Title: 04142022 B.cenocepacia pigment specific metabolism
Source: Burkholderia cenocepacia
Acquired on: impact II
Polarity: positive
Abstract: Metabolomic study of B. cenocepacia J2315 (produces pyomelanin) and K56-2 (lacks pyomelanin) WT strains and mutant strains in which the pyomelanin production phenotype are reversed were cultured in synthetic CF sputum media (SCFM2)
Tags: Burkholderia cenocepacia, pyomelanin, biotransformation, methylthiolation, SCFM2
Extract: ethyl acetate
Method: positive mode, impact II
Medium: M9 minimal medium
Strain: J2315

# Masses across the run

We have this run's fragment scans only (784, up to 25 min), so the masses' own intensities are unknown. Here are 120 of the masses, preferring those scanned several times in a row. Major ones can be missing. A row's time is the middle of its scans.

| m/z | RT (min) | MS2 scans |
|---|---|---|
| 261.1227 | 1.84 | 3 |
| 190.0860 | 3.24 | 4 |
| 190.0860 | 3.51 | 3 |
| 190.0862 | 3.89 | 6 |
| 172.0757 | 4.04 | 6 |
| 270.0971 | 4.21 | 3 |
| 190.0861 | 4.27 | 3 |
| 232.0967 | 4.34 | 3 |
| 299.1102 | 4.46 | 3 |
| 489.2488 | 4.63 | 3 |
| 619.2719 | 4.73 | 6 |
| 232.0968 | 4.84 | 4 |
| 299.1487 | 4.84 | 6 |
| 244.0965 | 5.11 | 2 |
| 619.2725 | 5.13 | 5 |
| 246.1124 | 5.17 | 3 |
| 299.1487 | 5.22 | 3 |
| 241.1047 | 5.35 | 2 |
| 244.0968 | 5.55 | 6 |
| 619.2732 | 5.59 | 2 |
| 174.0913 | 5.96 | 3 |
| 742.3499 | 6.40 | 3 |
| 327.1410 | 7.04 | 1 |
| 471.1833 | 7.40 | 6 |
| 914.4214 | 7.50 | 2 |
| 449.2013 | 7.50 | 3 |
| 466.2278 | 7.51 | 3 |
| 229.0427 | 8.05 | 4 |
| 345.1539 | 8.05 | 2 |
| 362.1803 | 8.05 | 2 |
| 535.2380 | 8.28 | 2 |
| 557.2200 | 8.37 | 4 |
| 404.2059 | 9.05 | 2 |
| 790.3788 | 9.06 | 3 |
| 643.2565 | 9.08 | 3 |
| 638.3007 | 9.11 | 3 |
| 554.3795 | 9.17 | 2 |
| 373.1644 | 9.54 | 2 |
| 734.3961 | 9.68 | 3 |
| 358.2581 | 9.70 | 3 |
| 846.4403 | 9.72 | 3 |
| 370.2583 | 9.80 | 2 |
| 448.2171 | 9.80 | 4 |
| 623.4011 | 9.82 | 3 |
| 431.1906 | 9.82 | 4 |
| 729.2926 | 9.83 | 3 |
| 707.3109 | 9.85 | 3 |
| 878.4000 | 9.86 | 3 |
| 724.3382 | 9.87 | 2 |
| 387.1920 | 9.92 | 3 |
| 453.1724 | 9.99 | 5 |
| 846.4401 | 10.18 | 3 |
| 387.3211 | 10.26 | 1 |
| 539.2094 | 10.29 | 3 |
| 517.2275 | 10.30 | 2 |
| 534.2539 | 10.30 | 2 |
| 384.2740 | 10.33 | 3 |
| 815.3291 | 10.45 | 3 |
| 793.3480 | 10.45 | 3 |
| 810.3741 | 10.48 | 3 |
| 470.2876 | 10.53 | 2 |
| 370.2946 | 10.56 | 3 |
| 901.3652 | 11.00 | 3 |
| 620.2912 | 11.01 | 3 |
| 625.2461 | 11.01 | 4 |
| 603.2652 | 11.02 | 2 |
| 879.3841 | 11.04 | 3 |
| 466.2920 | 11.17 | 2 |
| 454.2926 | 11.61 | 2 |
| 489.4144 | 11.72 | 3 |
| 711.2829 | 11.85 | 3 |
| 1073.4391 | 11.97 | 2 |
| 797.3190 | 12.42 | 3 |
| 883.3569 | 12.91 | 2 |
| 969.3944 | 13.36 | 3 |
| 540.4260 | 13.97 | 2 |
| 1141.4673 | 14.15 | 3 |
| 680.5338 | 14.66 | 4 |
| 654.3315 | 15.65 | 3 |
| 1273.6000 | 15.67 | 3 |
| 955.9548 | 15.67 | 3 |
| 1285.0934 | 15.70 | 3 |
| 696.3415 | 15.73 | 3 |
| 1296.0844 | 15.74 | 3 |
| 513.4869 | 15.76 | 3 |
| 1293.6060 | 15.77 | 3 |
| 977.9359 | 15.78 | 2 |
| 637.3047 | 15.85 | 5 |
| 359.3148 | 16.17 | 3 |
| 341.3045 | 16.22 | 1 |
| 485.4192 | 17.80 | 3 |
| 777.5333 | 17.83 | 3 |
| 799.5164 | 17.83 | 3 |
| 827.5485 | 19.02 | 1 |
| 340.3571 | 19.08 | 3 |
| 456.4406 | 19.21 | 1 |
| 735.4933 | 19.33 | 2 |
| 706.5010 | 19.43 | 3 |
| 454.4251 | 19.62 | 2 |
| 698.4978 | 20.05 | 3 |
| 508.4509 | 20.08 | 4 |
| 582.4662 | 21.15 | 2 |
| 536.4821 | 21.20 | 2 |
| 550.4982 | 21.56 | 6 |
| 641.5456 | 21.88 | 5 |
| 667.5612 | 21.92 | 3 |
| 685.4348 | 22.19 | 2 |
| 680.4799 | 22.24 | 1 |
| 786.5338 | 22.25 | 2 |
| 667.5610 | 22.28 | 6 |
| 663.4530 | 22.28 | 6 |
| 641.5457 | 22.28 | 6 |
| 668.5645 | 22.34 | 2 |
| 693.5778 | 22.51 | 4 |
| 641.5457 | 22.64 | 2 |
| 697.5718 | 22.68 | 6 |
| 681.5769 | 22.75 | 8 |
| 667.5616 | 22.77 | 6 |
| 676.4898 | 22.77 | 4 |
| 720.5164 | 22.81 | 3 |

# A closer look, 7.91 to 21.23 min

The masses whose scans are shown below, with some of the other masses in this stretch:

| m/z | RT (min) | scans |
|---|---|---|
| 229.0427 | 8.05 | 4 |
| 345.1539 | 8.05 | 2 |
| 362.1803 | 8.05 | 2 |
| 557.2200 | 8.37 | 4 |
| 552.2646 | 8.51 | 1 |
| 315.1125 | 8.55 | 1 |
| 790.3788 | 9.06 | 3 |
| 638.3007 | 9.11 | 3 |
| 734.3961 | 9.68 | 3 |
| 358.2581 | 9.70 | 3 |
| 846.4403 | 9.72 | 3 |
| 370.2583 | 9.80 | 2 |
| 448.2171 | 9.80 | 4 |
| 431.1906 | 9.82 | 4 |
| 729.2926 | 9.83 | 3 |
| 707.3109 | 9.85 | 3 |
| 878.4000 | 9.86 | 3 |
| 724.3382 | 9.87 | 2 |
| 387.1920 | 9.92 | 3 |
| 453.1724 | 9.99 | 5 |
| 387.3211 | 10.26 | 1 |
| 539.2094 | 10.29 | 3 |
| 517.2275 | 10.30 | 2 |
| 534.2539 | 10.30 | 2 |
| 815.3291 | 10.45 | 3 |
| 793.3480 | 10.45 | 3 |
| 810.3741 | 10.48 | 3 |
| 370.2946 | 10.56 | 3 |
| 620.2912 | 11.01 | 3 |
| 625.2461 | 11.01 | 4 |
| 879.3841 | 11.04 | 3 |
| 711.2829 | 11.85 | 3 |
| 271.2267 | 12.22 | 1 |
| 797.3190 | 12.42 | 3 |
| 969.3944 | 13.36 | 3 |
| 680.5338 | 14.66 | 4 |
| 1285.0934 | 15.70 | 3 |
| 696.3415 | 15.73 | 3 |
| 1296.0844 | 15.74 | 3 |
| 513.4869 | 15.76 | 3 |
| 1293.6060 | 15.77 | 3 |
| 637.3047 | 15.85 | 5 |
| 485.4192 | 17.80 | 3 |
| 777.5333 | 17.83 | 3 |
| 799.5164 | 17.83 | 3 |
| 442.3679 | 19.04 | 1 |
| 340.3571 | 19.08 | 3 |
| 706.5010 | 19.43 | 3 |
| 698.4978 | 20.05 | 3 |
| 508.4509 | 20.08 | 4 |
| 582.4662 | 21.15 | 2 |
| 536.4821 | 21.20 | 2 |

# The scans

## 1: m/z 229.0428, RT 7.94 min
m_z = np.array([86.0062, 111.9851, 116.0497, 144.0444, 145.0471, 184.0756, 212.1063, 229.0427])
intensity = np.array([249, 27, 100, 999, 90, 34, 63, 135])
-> Ion C12H9N2OS+, likely [M+H]+ of C12H8N2OS; structure open. Likely class: Indoles and derivatives.
Annotated peaks: 229.0427: precursor | 144.0444: C9H6NO+ (loss of C3H3NS) | 116.0497: C8H6N+ | 86.0062: C3H4NS+

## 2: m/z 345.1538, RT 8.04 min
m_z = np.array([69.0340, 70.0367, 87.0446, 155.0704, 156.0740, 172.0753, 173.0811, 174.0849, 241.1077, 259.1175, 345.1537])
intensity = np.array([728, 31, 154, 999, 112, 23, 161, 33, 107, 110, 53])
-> Composition C16H25O8+; not identified further.
Annotated peaks: 345.1537: precursor | 259.1175: C12H19O6+ (loss of C4H6O2) | 241.1077: C12H17O5+ | 173.0811: C8H13O4+ | 155.0704: C8H11O3+ | 87.0446: C4H7O2+ | 69.0340: C4H5O+

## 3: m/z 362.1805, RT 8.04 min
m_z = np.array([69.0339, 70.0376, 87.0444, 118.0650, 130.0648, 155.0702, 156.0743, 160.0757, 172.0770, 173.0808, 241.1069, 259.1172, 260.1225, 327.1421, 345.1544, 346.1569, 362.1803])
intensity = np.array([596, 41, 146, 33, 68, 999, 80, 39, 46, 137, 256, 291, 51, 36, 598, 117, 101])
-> Composition C16H28NO8+; not identified further.
Annotated peaks: 362.1803: precursor | 345.1544: C16H25O8+ (loss of NH3) | 259.1172: C12H19O6+ | 241.1069: C12H17O5+ | 173.0808: C8H13O4+ | 172.0770: C11H10NO+ | 155.0702: C8H11O3+ | 87.0444: C4H7O2+ | 69.0339: C4H5O+

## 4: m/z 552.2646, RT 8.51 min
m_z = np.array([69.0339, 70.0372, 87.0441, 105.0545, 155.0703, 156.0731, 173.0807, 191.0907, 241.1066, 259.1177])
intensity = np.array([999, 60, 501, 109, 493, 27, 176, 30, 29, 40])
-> Likely CC(O)CC(=O)OC(C)CC(=O)OC(C)CC(=O)OC(C)CC(=O)OC(C)CC(=O)OC(C)CC(=O)O (C24H38O13, [M+NH4]+). Likely class: Carboxylic acids and derivatives.
Annotated peaks: 259.1177: C12H19O6+ | 173.0807: C8H13O4+ | 155.0703: C8H11O3+ | 105.0545: C4H9O3+ | 87.0441: C4H7O2+ | 69.0339: C4H5O+
Chance of each structure for C24H38O13 [M+NH4]+: CC(O)CC(=O)OC(C)CC(=O)OC(C)CC(=O)OC(C)CC(=O)OC(C)CC(=O)OC(C)CC(=O)O: 0.79 | something else: 0.21

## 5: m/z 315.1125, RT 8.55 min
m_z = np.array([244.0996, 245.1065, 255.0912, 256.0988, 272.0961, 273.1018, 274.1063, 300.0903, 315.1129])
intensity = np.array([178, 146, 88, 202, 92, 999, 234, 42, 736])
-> Ion formula probably C20H15N2O2+.
Annotated peaks: 315.1129: precursor | 273.1018: C18H13N2O+ (loss of C2H2O) | 256.0988: C18H12N2+• | 255.0912: C18H11N2+ (loss of C2H4O2) | 245.1065: C17H13N2+ (loss of C3H2O2) | 244.0996: C17H12N2+•

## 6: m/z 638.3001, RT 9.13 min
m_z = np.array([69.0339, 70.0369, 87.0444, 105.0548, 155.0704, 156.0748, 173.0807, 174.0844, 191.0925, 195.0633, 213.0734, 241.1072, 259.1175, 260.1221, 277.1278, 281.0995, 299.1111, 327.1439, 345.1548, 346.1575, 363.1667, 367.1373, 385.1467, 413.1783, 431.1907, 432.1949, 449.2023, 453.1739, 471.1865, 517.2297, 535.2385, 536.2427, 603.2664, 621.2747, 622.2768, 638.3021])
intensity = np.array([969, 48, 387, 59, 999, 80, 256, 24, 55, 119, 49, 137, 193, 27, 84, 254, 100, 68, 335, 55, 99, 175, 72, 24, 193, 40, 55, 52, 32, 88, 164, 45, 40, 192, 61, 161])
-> Likely CC(O)CC(=O)OC(C)CC(=O)OC(C)CC(=O)OC(C)CC(=O)OC(C)CC(=O)OC(C)CC(=O)OC(C)CC(=O)O (C28H44O15, [M+NH4]+). Likely class: Carboxylic acids and derivatives.
Annotated peaks: 638.3021: precursor | 621.2747: C28H45O15+ (loss of NH3) | 603.2664: C28H43O14+ (loss of H2O + NH3) | 535.2385: C24H39O13+ | 517.2297: C24H37O12+ | 449.2023: C20H33O11+ | 431.1907: C20H31O10+ | 363.1667: C16H27O9+ | 345.1548: C16H25O8+ | 327.1439: C16H23O7+ | 299.1111: C14H19O7+ | 277.1278: C12H21O7+ | 259.1175: C12H19O6+ | 241.1072: C12H17O5+ | 191.0925: C8H15O5+ | 173.0807: C8H13O4+ | 155.0704: C8H11O3+ | 105.0548: C4H9O3+ | 87.0444: C4H7O2+ | 69.0339: C4H5O+
Chance of each structure for C28H44O15 [M+NH4]+: CC(O)CC(=O)OC(C)CC(=O)OC(C)CC(=O)OC(C)CC(=O)OC(C)CC(=O)OC(C)CC(=O)OC(C)CC(=O)O: 0.74 | something else: 0.26

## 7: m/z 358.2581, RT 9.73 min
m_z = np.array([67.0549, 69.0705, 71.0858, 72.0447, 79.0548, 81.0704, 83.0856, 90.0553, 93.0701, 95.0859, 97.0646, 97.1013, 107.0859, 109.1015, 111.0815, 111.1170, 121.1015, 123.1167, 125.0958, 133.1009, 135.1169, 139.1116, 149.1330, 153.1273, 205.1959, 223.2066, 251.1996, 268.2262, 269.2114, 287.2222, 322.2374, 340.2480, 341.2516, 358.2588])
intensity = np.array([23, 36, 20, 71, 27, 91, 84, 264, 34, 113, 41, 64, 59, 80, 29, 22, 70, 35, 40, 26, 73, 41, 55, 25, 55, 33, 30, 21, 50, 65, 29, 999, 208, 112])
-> Ion C19H36NO5+, likely [M+H]+ of C19H35NO5; structure open.
Annotated peaks: 358.2588: precursor | 340.2480: C19H34NO4+ (loss of H2O) | 287.2222: C16H31O4+ (loss of C3H5NO) | 269.2114: C16H29O3+ (loss of C3H7NO2) | 205.1959: C15H25+ | 149.1330: C11H17+ | 139.1116: C9H15O+ | 135.1169: C10H15+ | 121.1015: C9H13+ | 109.1015: C8H13+ | 107.0859: C8H11+ | 97.1013: C7H13+ | 97.0646: C6H9O+ | 95.0859: C7H11+ | 90.0553: C3H8NO2+ | 83.0856: C6H11+ | 81.0704: C6H9+ | 72.0447: C3H6NO+
Chance of each structure for C19H35NO5 [M+H]+: O=C(O)CCCCCCCCCCCCCCC(=O)NCCC(=O)O (in silico): 0.17 | something else: 0.83

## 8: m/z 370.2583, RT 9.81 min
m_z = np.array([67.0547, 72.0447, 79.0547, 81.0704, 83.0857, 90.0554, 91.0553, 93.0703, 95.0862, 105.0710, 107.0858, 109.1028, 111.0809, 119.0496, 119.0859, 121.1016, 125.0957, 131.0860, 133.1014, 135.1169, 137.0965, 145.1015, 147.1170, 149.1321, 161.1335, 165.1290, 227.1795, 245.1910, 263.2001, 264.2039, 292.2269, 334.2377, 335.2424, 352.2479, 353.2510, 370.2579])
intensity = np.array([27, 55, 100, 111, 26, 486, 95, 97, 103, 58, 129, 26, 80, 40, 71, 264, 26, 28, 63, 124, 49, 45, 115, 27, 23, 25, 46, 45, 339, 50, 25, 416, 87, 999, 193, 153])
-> Composition C20H36NO5+; not identified further.
Annotated peaks: 370.2579: precursor | 352.2479: C20H34NO4+ (loss of H2O) | 334.2377: C20H32NO3+ (loss of 2 H2O) | 263.2001: C17H27O2+ | 245.1910: C17H25O+ | 227.1795: C17H23+ | 147.1170: C11H15+ | 145.1015: C11H13+ | 137.0965: C9H13O+ | 135.1169: C10H15+ | 133.1014: C10H13+ | 121.1016: C9H13+ | 119.0859: C9H11+ | 111.0809: C7H11O+ | 107.0858: C8H11+ | 105.0710: C8H9+ | 95.0862: C7H11+ | 93.0703: C7H9+ | 91.0553: C7H7+ | 90.0554: C3H8NO2+ | 81.0704: C6H9+ | 79.0547: C6H7+ | 72.0447: C3H6NO+

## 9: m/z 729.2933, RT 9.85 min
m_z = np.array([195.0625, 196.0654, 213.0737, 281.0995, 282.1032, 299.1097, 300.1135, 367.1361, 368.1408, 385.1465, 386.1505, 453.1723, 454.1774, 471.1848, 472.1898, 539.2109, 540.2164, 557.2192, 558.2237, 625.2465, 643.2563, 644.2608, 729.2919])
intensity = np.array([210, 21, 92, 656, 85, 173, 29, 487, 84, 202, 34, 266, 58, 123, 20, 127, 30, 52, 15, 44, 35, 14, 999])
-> Ion C32H50NaO17+, likely [M+Na]+ of C32H50O17; structure open. Likely class: Carboxylic acids and derivatives.
Annotated peaks: 729.2919: precursor | 643.2563: C28H44NaO15+ (loss of C4H6O2) | 557.2192: C24H38NaO13+ | 453.1723: C20H30NaO10+ | 299.1097: C12H20NaO7+ | 281.0995: C12H18NaO6+ | 213.0737: C8H14NaO5+ | 195.0625: C8H12NaO4+
Chance of each structure for C32H50O17 [M+Na]+: CC(O)CC(=O)OC(C)CC(=O)OC(C)CC(=O)OC(C)CC(=O)OC(C)CC(=O)OC(C)CC(=O)OC(C)CC(=O)OC(C)CC(=O)O (in silico): 0.23 | something else: 0.77

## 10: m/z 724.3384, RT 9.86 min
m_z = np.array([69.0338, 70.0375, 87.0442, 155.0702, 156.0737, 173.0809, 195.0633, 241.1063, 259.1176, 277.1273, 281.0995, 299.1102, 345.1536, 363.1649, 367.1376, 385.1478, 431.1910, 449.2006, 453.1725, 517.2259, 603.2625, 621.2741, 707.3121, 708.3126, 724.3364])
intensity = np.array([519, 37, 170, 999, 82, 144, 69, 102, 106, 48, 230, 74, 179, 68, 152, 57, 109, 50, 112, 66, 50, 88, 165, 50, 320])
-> Appears at about the same time as scan 9, and together they fit one molecule, C32H50O17, as [M+Na]+ there and [M+NH4]+ here. The ion is then C32H54NO17+.
Annotated peaks: 724.3364: precursor | 707.3121: C32H51O17+ (loss of NH3) | 621.2741: C28H45O15+ | 603.2625: C28H43O14+ | 517.2259: C24H37O12+ | 449.2006: C20H33O11+ | 431.1910: C20H31O10+ | 367.1376: C18H23O8+ | 363.1649: C16H27O9+ | 345.1536: C16H25O8+ | 277.1273: C12H21O7+ | 259.1176: C12H19O6+ | 241.1063: C12H17O5+ | 173.0809: C8H13O4+ | 155.0702: C8H11O3+ | 87.0442: C4H7O2+ | 69.0338: C4H5O+
Chance of each structure for C32H50O17 [M+NH4]+: CC(O)CC(=O)OC(C)CC(=O)OC(C)CC(=O)OC(C)CC(=O)OC(C)CC(=O)OC(C)CC(=O)OC(C)CC(=O)OC(C)CC(=O)O (in silico): 0.22 | something else: 0.78

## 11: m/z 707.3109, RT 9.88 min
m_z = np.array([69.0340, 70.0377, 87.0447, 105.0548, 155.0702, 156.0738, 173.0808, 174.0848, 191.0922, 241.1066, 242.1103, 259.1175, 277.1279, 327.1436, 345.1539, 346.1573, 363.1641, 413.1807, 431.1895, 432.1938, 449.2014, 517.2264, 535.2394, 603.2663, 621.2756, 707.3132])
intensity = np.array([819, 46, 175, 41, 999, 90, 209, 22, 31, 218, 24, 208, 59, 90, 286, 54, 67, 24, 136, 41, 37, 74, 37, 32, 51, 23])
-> Comes out with scan 9, and the two masses fit one molecule, C32H50O17, as [M+Na]+ there and [M+H]+ here. The ion is then C32H51O17+.
Annotated peaks: 707.3132: precursor | 621.2756: C28H45O15+ (loss of C4H6O2) | 517.2264: C24H37O12+ | 431.1895: C20H31O10+ | 363.1641: C16H27O9+ | 345.1539: C16H25O8+ | 327.1436: C16H23O7+ | 277.1279: C12H21O7+ | 259.1175: C12H19O6+ | 241.1066: C12H17O5+ | 173.0808: C8H13O4+ | 155.0702: C8H11O3+ | 105.0548: C4H9O3+ | 87.0447: C4H7O2+ | 69.0340: C4H5O+
Chance of each structure for C32H50O17 [M+H]+: CC(O)CC(=O)OC(C)CC(=O)OC(C)CC(=O)OC(C)CC(=O)OC(C)CC(=O)OC(C)CC(=O)OC(C)CC(=O)OC(C)CC(=O)O (in silico): 0.22 | something else: 0.78

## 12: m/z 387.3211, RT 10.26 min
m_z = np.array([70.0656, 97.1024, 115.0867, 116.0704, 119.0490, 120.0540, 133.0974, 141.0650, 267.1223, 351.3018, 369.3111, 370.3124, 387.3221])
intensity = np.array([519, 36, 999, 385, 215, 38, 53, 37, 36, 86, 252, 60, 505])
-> Formula C21H42N2O4, ion [M+H]+. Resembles 3-hydroxyhexadecanoyl ornithine (CCCCCCCCCCCCCC(O)CC(=O)NC(CCCN)C(=O)O) but not peak for peak; possibly an isomer. The spectrum does not separate it from (3-hydroxypentadecanoyl)lysine.
Annotated peaks: 387.3221: precursor | 369.3111: C21H41N2O3+ (loss of H2O) | 351.3018: C21H39N2O2+ (loss of 2 H2O) | 133.0974: C5H13N2O2+ | 116.0704: C5H10NO2+ | 115.0867: C5H11N2O+ | 97.1024: C7H13+ | 70.0656: C4H8N+

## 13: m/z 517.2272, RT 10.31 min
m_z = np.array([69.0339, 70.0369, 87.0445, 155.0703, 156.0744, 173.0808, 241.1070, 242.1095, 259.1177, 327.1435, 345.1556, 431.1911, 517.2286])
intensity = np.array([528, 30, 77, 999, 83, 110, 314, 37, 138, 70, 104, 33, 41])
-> Composition C24H37O12+; not identified further.
Annotated peaks: 517.2286: precursor | 345.1556: C16H25O8+ | 327.1435: C16H23O7+ | 259.1177: C12H19O6+ | 241.1070: C12H17O5+ | 173.0808: C8H13O4+ | 155.0703: C8H11O3+ | 87.0445: C4H7O2+ | 69.0339: C4H5O+

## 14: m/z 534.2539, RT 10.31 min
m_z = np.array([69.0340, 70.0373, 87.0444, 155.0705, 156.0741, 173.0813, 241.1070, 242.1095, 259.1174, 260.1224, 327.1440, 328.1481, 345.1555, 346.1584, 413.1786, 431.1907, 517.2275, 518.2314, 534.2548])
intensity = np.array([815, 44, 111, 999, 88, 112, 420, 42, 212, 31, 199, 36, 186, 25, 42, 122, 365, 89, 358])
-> [M+NH4]+ of C24H36O12; best candidate, uncertain: CC1CC(=O)OC(C)CC(=O)OC(C)CC(=O)OC(C)CC(=O)OC(C)CC(=O)OC(C)CC(=O)O1.
Annotated peaks: 534.2548: precursor | 517.2275: C24H37O12+ (loss of NH3) | 431.1907: C20H31O10+ | 345.1555: C16H25O8+ | 327.1440: C16H23O7+ | 259.1174: C12H19O6+ | 241.1070: C12H17O5+ | 173.0813: C8H13O4+ | 155.0705: C8H11O3+ | 87.0444: C4H7O2+ | 69.0340: C4H5O+
Chance of each structure for C24H36O12 [M+NH4]+: CC1CC(=O)OC(C)CC(=O)OC(C)CC(=O)OC(C)CC(=O)OC(C)CC(=O)OC(C)CC(=O)O1: 0.53 | something else: 0.47

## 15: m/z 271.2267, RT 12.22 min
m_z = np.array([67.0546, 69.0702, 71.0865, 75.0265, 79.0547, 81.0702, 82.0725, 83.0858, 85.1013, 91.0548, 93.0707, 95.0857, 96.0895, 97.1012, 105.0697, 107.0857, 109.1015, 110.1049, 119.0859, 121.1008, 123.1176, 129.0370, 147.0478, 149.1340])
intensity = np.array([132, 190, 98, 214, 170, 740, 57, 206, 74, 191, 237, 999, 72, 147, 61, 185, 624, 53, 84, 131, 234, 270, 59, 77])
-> Ion C16H31O3+, likely [M+H]+ of C16H30O3; structure open.
Annotated peaks: 123.1176: C9H15+ | 121.1008: C9H13+ | 119.0859: C9H11+ | 109.1015: C8H13+ | 107.0857: C8H11+ | 105.0697: C8H9+ | 97.1012: C7H13+ | 95.0857: C7H11+ | 93.0707: C7H9+ | 91.0548: C7H7+ | 85.1013: C6H13+ | 83.0858: C6H11+ | 81.0702: C6H9+ | 79.0547: C6H7+ | 71.0865: C5H11+ | 69.0702: C5H9+ | 67.0546: C5H7+

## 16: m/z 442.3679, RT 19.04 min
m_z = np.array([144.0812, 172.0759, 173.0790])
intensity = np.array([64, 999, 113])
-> Ion formula probably C29H48NO2+.
Annotated peaks: 172.0759: C11H10NO+ | 144.0812: C10H10N+

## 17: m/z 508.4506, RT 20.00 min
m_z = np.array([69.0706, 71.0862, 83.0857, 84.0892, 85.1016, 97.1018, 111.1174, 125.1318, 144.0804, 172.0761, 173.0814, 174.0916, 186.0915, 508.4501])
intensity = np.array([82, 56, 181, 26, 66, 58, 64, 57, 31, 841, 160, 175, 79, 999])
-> Formula candidates: C35H58NO+ 0.85. Top candidate: [M+H]+ of C35H57NO. If C35H58NO+: fragment formulas: 186.0915 C12H12NO+, 174.0916 C11H12NO+, 172.0761 C11H10NO+, 125.1318 C9H17+, 111.1174 C8H15+, 97.1018 C7H13+, 85.1016 C6H13+, 83.0857 C6H11+, 71.0862 C5H11+, 69.0706 C5H9+. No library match.

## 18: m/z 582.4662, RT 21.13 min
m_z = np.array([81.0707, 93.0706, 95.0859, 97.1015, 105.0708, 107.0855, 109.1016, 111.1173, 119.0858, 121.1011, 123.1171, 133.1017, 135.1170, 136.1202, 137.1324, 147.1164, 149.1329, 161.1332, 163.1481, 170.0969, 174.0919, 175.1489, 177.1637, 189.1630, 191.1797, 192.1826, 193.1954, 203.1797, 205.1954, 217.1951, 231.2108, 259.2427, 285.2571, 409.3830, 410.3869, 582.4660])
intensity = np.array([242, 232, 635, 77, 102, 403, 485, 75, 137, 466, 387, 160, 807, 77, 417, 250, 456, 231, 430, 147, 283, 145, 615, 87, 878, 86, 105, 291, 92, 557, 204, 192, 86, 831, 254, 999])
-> Small ions: 170.0969 C12H12N+, 163.1481 C12H19+, 161.1332 C12H17+, 149.1329 C11H17+, 137.1324 C10H17+, 135.1170 C10H15+, 133.1017 C10H13+, 123.1171 C9H15+, 121.1011 C9H13+, 119.0858 C9H11+, 111.1173 C8H15+, 109.1016 C8H13+, 107.0855 C8H11+, 105.0708 C8H9+, 97.1015 C7H13+, 95.0859 C7H11+, 93.0706 C7H9+, 81.0707 C6H9+. Formula candidates: C41H60NO+ 0.34. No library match.

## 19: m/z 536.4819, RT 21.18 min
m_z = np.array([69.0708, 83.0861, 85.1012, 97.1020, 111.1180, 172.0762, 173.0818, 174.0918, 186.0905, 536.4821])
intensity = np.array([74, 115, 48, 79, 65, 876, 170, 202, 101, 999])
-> Small ions: 111.1180 C8H15+, 97.1020 C7H13+, 85.1012 C6H13+, 83.0861 C6H11+, 69.0708 C5H9+. No confident formula. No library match.

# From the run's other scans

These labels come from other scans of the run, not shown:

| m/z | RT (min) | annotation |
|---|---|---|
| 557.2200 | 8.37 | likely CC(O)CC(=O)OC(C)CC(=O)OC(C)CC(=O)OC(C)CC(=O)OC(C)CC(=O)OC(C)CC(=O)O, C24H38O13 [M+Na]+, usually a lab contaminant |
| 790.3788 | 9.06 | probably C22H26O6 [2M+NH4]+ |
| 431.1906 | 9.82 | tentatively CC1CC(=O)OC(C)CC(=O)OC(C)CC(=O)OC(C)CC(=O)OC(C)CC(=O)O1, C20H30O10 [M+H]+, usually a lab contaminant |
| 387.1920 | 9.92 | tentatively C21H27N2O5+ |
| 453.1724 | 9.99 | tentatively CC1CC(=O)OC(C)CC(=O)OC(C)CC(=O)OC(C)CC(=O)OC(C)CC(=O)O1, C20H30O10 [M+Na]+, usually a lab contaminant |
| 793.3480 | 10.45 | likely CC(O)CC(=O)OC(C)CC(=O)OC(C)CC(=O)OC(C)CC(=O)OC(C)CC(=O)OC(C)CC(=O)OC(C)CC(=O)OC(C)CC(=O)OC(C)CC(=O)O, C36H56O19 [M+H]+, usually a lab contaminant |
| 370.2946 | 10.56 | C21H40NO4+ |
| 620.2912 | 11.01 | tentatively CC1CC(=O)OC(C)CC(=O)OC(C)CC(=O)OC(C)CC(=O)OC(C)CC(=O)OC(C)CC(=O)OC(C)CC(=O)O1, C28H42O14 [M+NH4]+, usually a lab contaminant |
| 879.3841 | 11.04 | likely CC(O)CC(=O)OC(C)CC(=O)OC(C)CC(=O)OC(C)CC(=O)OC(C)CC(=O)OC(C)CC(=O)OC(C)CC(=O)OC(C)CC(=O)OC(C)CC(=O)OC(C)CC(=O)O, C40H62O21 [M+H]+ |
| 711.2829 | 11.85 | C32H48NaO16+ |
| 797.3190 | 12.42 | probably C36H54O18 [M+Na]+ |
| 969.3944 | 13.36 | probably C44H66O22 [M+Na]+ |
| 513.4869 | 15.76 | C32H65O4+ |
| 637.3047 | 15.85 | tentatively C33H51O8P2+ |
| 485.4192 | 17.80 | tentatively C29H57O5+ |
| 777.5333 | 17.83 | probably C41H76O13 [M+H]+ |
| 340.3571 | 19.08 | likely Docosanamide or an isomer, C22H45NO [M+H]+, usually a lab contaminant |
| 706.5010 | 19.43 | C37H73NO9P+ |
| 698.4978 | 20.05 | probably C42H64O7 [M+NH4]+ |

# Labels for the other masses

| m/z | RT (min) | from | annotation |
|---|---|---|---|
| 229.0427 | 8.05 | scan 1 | probably C12H8N2OS [M+H]+ |
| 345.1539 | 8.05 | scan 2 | C16H25O8+ |
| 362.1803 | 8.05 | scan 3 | C16H28NO8+ |
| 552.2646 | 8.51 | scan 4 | likely CC(O)CC(=O)OC(C)CC(=O)OC(C)CC(=O)OC(C)CC(=O)OC(C)CC(=O)OC(C)CC(=O)O, C24H38O13 [M+NH4]+, usually a lab contaminant |
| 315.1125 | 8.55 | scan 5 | tentatively C20H15N2O2+ |
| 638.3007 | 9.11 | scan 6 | likely CC(O)CC(=O)OC(C)CC(=O)OC(C)CC(=O)OC(C)CC(=O)OC(C)CC(=O)OC(C)CC(=O)OC(C)CC(=O)O, C28H44O15 [M+NH4]+, usually a lab contaminant |
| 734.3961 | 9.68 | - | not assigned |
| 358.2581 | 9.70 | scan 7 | probably C19H35NO5 [M+H]+ |
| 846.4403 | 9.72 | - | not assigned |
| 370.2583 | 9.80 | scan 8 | C20H36NO5+ |
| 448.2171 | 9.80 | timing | probably [M+NH4]+ of the molecule that gives 431.1906 (C20H30O10), usually a lab contaminant |
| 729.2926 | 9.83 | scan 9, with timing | probably [M+Na]+ of the molecule that gives 707.3109 (C32H50O17) |
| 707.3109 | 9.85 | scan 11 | probably C32H50O17 [M+H]+ |
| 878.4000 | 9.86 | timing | probably [2M+NH4]+ of the molecule that gives 431.1906 (C20H30O10), usually a lab contaminant |
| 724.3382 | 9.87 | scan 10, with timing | probably [M+NH4]+ of the molecule that gives 707.3109 (C32H50O17) |
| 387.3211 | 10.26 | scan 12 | tentatively 3-hydroxyhexadecanoyl ornithine or an isomer, C21H42N2O4 [M+H]+ |
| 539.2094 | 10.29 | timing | probably [M+Na]+ of the molecule that gives 534.2539 (C24H36O12), usually a lab contaminant |
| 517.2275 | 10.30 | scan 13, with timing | probably [M+H]+ of the molecule that gives 534.2539 (C24H36O12), usually a lab contaminant |
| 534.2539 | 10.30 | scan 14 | tentatively CC1CC(=O)OC(C)CC(=O)OC(C)CC(=O)OC(C)CC(=O)OC(C)CC(=O)OC(C)CC(=O)O1, C24H36O12 [M+NH4]+, usually a lab contaminant |
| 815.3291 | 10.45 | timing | probably [M+Na]+ of the molecule that gives 793.3480 (C36H56O19), usually a lab contaminant |
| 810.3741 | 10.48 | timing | probably [M+NH4]+ of the molecule that gives 793.3480 (C36H56O19), usually a lab contaminant |
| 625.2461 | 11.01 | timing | probably [M+Na]+ of the molecule that gives 620.2912 (C28H42O14), usually a lab contaminant |
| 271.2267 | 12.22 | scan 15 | probably C16H30O3 [M+H]+ |
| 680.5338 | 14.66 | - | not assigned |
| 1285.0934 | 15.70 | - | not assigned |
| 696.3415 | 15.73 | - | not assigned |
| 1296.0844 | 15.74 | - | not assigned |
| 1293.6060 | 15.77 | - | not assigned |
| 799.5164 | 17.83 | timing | probably [M+Na]+ of the molecule that gives 777.5333 (C41H76O13) |
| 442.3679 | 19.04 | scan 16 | tentatively C29H48NO2+ |
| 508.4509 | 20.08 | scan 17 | not assigned |
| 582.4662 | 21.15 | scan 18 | not assigned |
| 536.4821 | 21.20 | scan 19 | not assigned |

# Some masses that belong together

- At 9.82 min, 3 masses probably come from one molecule, tentatively CC1CC(=O)OC(C)CC(=O)OC(C)CC(=O)OC(C)CC(=O)OC(C)CC(=O)O1 (C20H30O10), usually a lab contaminant: 431.1906 [M+H]+, 448.2171 [M+NH4]+ and 878.4000 [2M+NH4]+.
- At 9.85 min, 3 masses probably come from one molecule, C32H50O17: 707.3109 [M+H]+, 729.2926 [M+Na]+ and 724.3382 [M+NH4]+.
- At 10.30 min, 3 masses probably come from one molecule, tentatively CC1CC(=O)OC(C)CC(=O)OC(C)CC(=O)OC(C)CC(=O)OC(C)CC(=O)OC(C)CC(=O)O1 (C24H36O12), usually a lab contaminant: 534.2539 [M+NH4]+, 517.2275 [M+H]+ and 539.2094 [M+Na]+.
- At 10.45 min, 3 masses probably come from one molecule, likely CC(O)CC(=O)OC(C)CC(=O)OC(C)CC(=O)OC(C)CC(=O)OC(C)CC(=O)OC(C)CC(=O)OC(C)CC(=O)OC(C)CC(=O)OC(C)CC(=O)O (C36H56O19), usually a lab contaminant: 793.3480 [M+H]+, 815.3291 [M+Na]+ and 810.3741 [M+NH4]+.
- At 11.01 min, 2 masses probably come from one molecule, tentatively CC1CC(=O)OC(C)CC(=O)OC(C)CC(=O)OC(C)CC(=O)OC(C)CC(=O)OC(C)CC(=O)OC(C)CC(=O)O1 (C28H42O14), usually a lab contaminant: 620.2912 [M+NH4]+ and 625.2461 [M+Na]+.
- At 17.83 min, 2 masses probably come from one molecule, C41H76O13: 777.5333 [M+H]+ and 799.5164 [M+Na]+.